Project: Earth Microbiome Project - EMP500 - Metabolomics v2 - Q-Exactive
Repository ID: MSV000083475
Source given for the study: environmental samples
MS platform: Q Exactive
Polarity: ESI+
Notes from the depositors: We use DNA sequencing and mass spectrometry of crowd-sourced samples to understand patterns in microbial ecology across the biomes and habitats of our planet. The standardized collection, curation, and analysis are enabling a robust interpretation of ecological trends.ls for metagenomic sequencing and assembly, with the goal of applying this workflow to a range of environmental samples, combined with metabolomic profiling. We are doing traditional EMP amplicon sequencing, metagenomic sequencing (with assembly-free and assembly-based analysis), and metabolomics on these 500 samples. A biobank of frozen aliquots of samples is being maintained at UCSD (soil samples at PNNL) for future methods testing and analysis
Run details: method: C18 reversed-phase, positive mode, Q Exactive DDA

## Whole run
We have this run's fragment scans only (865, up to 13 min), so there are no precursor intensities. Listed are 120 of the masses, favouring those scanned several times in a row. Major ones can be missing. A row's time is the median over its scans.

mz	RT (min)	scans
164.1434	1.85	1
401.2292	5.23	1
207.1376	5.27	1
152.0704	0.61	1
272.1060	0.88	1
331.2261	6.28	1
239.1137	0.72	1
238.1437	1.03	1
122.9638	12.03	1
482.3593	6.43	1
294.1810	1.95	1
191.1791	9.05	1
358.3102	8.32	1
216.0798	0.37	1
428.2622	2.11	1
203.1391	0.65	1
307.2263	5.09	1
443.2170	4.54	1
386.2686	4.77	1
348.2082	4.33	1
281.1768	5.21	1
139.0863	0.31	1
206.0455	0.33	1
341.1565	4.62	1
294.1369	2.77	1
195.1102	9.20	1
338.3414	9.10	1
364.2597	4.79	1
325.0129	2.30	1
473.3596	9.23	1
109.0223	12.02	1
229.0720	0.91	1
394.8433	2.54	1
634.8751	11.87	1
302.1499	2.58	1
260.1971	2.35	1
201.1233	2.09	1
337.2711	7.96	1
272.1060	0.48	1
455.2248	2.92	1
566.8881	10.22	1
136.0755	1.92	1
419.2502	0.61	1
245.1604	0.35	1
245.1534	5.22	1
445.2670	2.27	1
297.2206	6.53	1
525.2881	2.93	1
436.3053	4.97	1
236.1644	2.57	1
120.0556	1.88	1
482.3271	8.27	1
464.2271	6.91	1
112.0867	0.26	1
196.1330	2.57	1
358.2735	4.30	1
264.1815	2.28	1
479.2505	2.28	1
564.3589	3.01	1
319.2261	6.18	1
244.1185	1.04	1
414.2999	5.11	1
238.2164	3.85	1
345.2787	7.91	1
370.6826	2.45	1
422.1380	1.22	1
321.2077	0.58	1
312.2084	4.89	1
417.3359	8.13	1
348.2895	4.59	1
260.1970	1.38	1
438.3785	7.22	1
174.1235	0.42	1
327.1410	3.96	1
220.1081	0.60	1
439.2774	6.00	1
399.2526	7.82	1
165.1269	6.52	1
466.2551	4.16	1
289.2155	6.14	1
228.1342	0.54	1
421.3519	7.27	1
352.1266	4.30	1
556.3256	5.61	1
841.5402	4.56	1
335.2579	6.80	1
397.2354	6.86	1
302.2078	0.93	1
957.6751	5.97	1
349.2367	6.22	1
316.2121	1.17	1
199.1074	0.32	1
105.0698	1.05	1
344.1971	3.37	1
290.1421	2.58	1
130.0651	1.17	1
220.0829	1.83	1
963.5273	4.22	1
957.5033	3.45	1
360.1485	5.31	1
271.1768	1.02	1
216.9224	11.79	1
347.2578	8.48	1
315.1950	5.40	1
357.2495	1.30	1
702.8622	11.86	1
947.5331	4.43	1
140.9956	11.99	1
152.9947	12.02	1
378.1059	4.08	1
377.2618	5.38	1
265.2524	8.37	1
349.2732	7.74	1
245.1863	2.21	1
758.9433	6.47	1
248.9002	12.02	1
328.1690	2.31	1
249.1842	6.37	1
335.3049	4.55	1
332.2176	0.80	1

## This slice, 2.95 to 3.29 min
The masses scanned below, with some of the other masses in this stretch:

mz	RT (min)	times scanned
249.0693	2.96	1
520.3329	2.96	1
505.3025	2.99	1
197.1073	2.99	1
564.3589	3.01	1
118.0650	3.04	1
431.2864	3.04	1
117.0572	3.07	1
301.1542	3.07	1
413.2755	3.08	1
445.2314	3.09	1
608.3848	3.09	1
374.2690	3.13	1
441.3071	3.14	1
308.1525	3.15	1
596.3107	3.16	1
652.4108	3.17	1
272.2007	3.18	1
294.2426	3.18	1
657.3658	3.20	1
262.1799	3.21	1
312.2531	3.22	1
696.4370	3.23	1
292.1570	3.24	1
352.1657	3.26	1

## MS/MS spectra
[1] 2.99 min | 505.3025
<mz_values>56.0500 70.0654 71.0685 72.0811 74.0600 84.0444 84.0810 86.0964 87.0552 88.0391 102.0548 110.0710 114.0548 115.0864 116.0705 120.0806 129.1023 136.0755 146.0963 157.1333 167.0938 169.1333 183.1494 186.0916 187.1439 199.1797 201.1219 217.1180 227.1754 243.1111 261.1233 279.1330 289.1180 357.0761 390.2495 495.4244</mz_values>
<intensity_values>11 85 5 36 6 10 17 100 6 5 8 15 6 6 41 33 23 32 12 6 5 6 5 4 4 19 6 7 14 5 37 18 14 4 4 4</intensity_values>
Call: C26H41N4O6+; most likely C26H40N4O6 as [M+H]+. No structure assigned. Confidence 0.80. Class: Polypeptides.

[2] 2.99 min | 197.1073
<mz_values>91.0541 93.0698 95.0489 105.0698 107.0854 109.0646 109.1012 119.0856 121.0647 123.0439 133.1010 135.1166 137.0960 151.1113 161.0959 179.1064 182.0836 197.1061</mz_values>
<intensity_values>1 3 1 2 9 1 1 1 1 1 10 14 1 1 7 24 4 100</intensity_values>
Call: Low-mass fragments fit 135.1166 C10H15+, 133.1010 C10H13+, 107.0854 C8H11+, 105.0698 C8H9+, 93.0698 C7H9+.

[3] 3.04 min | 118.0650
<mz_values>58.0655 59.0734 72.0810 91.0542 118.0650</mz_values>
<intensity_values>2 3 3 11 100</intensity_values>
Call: The ion is C8H8N+. Confidence 1.00. Class: Indoles and derivatives.

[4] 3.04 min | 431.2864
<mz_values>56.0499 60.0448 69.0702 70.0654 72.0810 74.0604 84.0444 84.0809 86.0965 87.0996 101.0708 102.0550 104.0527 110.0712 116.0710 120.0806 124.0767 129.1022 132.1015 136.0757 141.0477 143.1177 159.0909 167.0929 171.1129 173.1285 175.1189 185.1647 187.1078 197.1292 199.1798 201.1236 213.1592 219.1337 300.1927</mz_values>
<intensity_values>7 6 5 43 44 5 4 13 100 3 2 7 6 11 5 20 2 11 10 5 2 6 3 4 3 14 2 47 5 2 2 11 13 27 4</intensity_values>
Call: Assigned ions: 185.1647 C10H21N2O+, 86.0965 C5H12N+. C20H39N4O6+; most likely C20H38N4O6 as [M+H]+. No structure assigned. Confidence 0.97. Class: Polypeptides.

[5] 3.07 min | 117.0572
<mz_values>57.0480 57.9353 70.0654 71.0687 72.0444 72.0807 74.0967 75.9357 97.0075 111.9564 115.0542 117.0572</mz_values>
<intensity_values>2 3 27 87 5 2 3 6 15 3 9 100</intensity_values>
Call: No confident match or formula.

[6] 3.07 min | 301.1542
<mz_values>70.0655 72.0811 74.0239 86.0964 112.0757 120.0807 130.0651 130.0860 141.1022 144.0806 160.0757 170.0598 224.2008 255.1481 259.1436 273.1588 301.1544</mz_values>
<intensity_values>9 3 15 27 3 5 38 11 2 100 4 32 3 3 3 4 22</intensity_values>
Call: The ion is C17H21N2O3+. Confidence 0.99.

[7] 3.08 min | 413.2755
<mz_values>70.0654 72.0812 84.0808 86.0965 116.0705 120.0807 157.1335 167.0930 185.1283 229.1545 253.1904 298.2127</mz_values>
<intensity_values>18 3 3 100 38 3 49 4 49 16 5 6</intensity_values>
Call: [M+H]+ of C20H36N4O5; a weak lead is CCC(C)C(N)C(=O)NC(CC(C)C)C(=O)NC(C)C(=O)N1CCCC1C(=O)O or something close to it. Confidence 0.52. Class: Polypeptides.

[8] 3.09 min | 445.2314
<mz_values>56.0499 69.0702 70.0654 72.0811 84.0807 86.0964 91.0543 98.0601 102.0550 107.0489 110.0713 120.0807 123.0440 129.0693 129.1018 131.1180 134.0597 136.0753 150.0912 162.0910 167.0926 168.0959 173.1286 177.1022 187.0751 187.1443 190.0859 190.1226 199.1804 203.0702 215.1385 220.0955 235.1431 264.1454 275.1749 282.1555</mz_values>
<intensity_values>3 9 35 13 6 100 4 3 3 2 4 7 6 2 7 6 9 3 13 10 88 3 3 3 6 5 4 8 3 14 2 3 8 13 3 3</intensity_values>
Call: Low-mass fragments fit 167.0926 C7H11N4O+, 150.0912 C9H12NO+, 86.0964 C5H12N+, 72.0811 C4H10N+, 70.0654 C4H8N+. Often a marker: 86.0964 (leucine or isoleucine immonium), 70.0654 (proline immonium); isomers are possible.

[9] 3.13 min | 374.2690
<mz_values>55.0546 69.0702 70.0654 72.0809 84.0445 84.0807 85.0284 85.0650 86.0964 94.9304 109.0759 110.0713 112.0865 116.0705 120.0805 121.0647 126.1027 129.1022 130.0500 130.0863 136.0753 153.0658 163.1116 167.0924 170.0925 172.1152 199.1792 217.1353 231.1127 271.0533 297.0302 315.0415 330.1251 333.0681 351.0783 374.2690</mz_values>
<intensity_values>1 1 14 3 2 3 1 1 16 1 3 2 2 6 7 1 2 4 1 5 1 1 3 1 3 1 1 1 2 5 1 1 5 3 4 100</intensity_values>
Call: Tentative formulas, best first: C23H36NO3+, score 0.48. Low-mass fragments fit 130.0863 C6H12NO2+, 120.0805 C8H10N+, 116.0705 C5H10NO2+, 86.0964 C5H12N+, 70.0654 C4H8N+. Often a marker: 120.0805 (phenylalanine immonium), 86.0964 (leucine or isoleucine immonium), 70.0654 (proline immonium); isomers are possible.

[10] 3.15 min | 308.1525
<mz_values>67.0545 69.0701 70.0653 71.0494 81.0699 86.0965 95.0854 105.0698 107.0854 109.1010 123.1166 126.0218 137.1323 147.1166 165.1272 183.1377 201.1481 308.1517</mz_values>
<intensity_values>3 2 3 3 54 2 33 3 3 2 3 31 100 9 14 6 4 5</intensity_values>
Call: A weak lead: FA 11:1;O amide of taurine, C13H25NO5S, [M+H]+. Confidence 0.52.

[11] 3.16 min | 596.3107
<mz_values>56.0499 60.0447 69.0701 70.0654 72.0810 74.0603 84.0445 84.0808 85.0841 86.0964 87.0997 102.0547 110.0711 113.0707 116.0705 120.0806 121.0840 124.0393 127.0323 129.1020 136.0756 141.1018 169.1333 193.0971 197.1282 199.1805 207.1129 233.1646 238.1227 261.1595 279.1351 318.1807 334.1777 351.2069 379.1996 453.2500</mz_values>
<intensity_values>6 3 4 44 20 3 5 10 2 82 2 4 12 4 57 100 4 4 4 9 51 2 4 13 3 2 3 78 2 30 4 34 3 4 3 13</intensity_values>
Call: Tentative formulas, best first: C36H42N3O5+, score 0.12. Low-mass fragments fit 136.0756 C8H10NO+, 120.0806 C8H10N+, 116.0705 C5H10NO2+, 86.0964 C5H12N+, 70.0654 C4H8N+. Often a marker: 136.0756 (tyrosine immonium), 120.0806 (phenylalanine immonium), 86.0964 (leucine or isoleucine immonium); isomers are possible.

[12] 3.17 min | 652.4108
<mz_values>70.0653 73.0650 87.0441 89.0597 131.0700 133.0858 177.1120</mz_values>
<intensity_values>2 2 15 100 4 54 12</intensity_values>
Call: [M+NH4]+ of C28H58O15. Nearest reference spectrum HO-PEG14-OH, OCCOCCOCCOCCOCCOCCOCCOCCOCCOCCOCCOCCOCCOCCO; the fit is partial, so an isomer is as likely.

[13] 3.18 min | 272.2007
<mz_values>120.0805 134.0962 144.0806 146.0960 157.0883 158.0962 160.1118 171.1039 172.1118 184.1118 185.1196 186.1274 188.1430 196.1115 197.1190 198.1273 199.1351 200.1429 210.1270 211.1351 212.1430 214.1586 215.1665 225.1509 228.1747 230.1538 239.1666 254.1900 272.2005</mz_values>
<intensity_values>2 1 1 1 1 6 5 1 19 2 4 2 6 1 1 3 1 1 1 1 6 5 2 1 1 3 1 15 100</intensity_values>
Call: C18H26NO+; most likely C18H25NO as [M+H]+. No structure assigned. Confidence 0.93.

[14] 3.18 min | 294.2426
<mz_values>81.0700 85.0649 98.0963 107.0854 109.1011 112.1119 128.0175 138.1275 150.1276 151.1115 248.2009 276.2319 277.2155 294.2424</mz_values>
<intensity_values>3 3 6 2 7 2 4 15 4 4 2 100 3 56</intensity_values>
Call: Assigned product ions: 276.2319 C18H30NO+, 138.1275 C9H16N+. The ion is C18H32NO2+. Confidence 1.00.

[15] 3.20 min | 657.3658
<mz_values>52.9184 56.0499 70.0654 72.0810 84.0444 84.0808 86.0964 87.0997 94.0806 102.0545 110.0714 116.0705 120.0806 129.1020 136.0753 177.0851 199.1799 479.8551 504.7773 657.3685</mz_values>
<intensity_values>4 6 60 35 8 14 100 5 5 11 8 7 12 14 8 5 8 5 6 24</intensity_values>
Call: Appears at about the same time as scan 12, and the two masses fit one molecule, C28H58O15, as [M+NH4]+ there and [M+Na]+ here. Without that clue: Low-mass fragments fit 129.1020 C6H13N2O+, 86.0964 C5H12N+, 84.0808 C5H10N+, 72.0810 C4H10N+, 70.0654 C4H8N+. Often a marker: 86.0964 (leucine or isoleucine immonium), 70.0654 (proline immonium); isomers are possible.

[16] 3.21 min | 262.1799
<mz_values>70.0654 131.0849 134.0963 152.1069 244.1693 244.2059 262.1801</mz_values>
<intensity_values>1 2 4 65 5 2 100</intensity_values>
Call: The ion is C16H24NO2+. Confidence 1.00.

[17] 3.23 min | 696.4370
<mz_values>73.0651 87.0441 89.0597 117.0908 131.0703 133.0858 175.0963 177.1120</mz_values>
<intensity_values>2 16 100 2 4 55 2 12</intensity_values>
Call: Fragments: 177.1120 C8H17O4+, 133.0858 C6H13O3+, 131.0703 C6H11O3+, 89.0597 C4H9O2+, 87.0441 C4H7O2+. [M+NH4]+ of C30H62O16, probably HO-PEG15-OH, OCCOCCOCCOCCOCCOCCOCCOCCOCCOCCOCCOCCOCCOCCOCCO. Confidence 0.89. Class: Organooxygen compounds.
Candidates for C30H62O16 [M+NH4]+, with the chance of each: 0.89 HO-PEG15-OH, OCCOCCOCCOCCOCCOCCOCCOCCOCCOCCOCCOCCOCCOCCOCCO; 0.11 other

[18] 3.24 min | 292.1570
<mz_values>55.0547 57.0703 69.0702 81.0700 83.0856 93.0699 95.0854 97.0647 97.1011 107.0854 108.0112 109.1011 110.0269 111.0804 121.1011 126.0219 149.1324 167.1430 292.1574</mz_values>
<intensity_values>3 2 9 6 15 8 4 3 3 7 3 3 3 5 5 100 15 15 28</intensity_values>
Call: Fragments: 167.1430 C11H19O+, 149.1324 C11H17+, 126.0219 C2H8NO3S+. A weak lead: FA 11:1 amide of taurine, C13H25NO4S, [M+H]+. Confidence 0.78.

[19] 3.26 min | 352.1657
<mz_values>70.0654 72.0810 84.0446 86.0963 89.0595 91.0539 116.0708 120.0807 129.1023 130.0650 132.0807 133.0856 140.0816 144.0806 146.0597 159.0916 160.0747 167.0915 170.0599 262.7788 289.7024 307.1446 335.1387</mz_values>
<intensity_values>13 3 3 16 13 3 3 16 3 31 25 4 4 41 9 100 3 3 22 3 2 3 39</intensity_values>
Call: C20H21N3O3, seen as [M+H]+. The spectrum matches Trp-Phe, NC(Cc1c[nH]c2ccccc12)C(=O)NC(Cc1ccccc1)C(=O)O (MSI level 2). Belongs to Carboxylic acids and derivatives.

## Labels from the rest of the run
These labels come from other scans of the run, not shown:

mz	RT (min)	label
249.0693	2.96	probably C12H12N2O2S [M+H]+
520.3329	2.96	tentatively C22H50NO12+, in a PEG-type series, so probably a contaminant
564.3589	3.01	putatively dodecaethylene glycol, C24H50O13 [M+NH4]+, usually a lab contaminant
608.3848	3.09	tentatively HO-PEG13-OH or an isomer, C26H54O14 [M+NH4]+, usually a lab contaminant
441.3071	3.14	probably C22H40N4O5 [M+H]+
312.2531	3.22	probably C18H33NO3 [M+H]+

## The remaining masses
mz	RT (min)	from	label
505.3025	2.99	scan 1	probably C26H40N4O6 [M+H]+
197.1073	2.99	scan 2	unknown
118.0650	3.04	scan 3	C8H8N+
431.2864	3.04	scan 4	probably C20H38N4O6 [M+H]+
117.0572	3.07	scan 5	unknown
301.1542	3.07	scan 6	C17H21N2O3+
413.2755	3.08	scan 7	tentatively CCC(C)C(N)C(=O)NC(CC(C)C)C(=O)NC(C)C(=O)N1CCCC1C(=O)O or an isomer, C20H36N4O5 [M+H]+
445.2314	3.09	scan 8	unknown
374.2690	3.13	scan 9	unknown
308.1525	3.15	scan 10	tentatively FA 11:1;O amide of taurine, C13H25NO5S [M+H]+
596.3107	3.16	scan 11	unknown
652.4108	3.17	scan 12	tentatively HO-PEG14-OH or an isomer, C28H58O15 [M+NH4]+, usually a lab contaminant
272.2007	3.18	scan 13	probably C18H25NO [M+H]+
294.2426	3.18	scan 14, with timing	probably [M+H-H2O]+ of the molecule that gives 312.2531 (C18H33NO3)
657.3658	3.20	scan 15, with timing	probably [M+Na]+ of the molecule that gives 652.4108 (tentatively HO-PEG14-OH or an isomer), usually a lab contaminant
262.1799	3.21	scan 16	C16H24NO2+
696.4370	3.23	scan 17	likely HO-PEG15-OH, C30H62O16 [M+NH4]+, usually a lab contaminant
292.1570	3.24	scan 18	tentatively FA 11:1 amide of taurine, C13H25NO4S [M+H]+
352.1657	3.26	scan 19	putatively Trp-Phe, C20H21N3O3 [M+H]+

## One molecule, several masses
- At 3.17 min, 2 masses probably come from one molecule, tentatively HO-PEG14-OH or an isomer (C28H58O15), usually a lab contaminant: 652.4108 [M+NH4]+ and 657.3658 [M+Na]+.
- At 3.22 min, 2 masses probably come from one molecule, C18H33NO3: 312.2531 [M+H]+ and 294.2426 [M+H-H2O]+.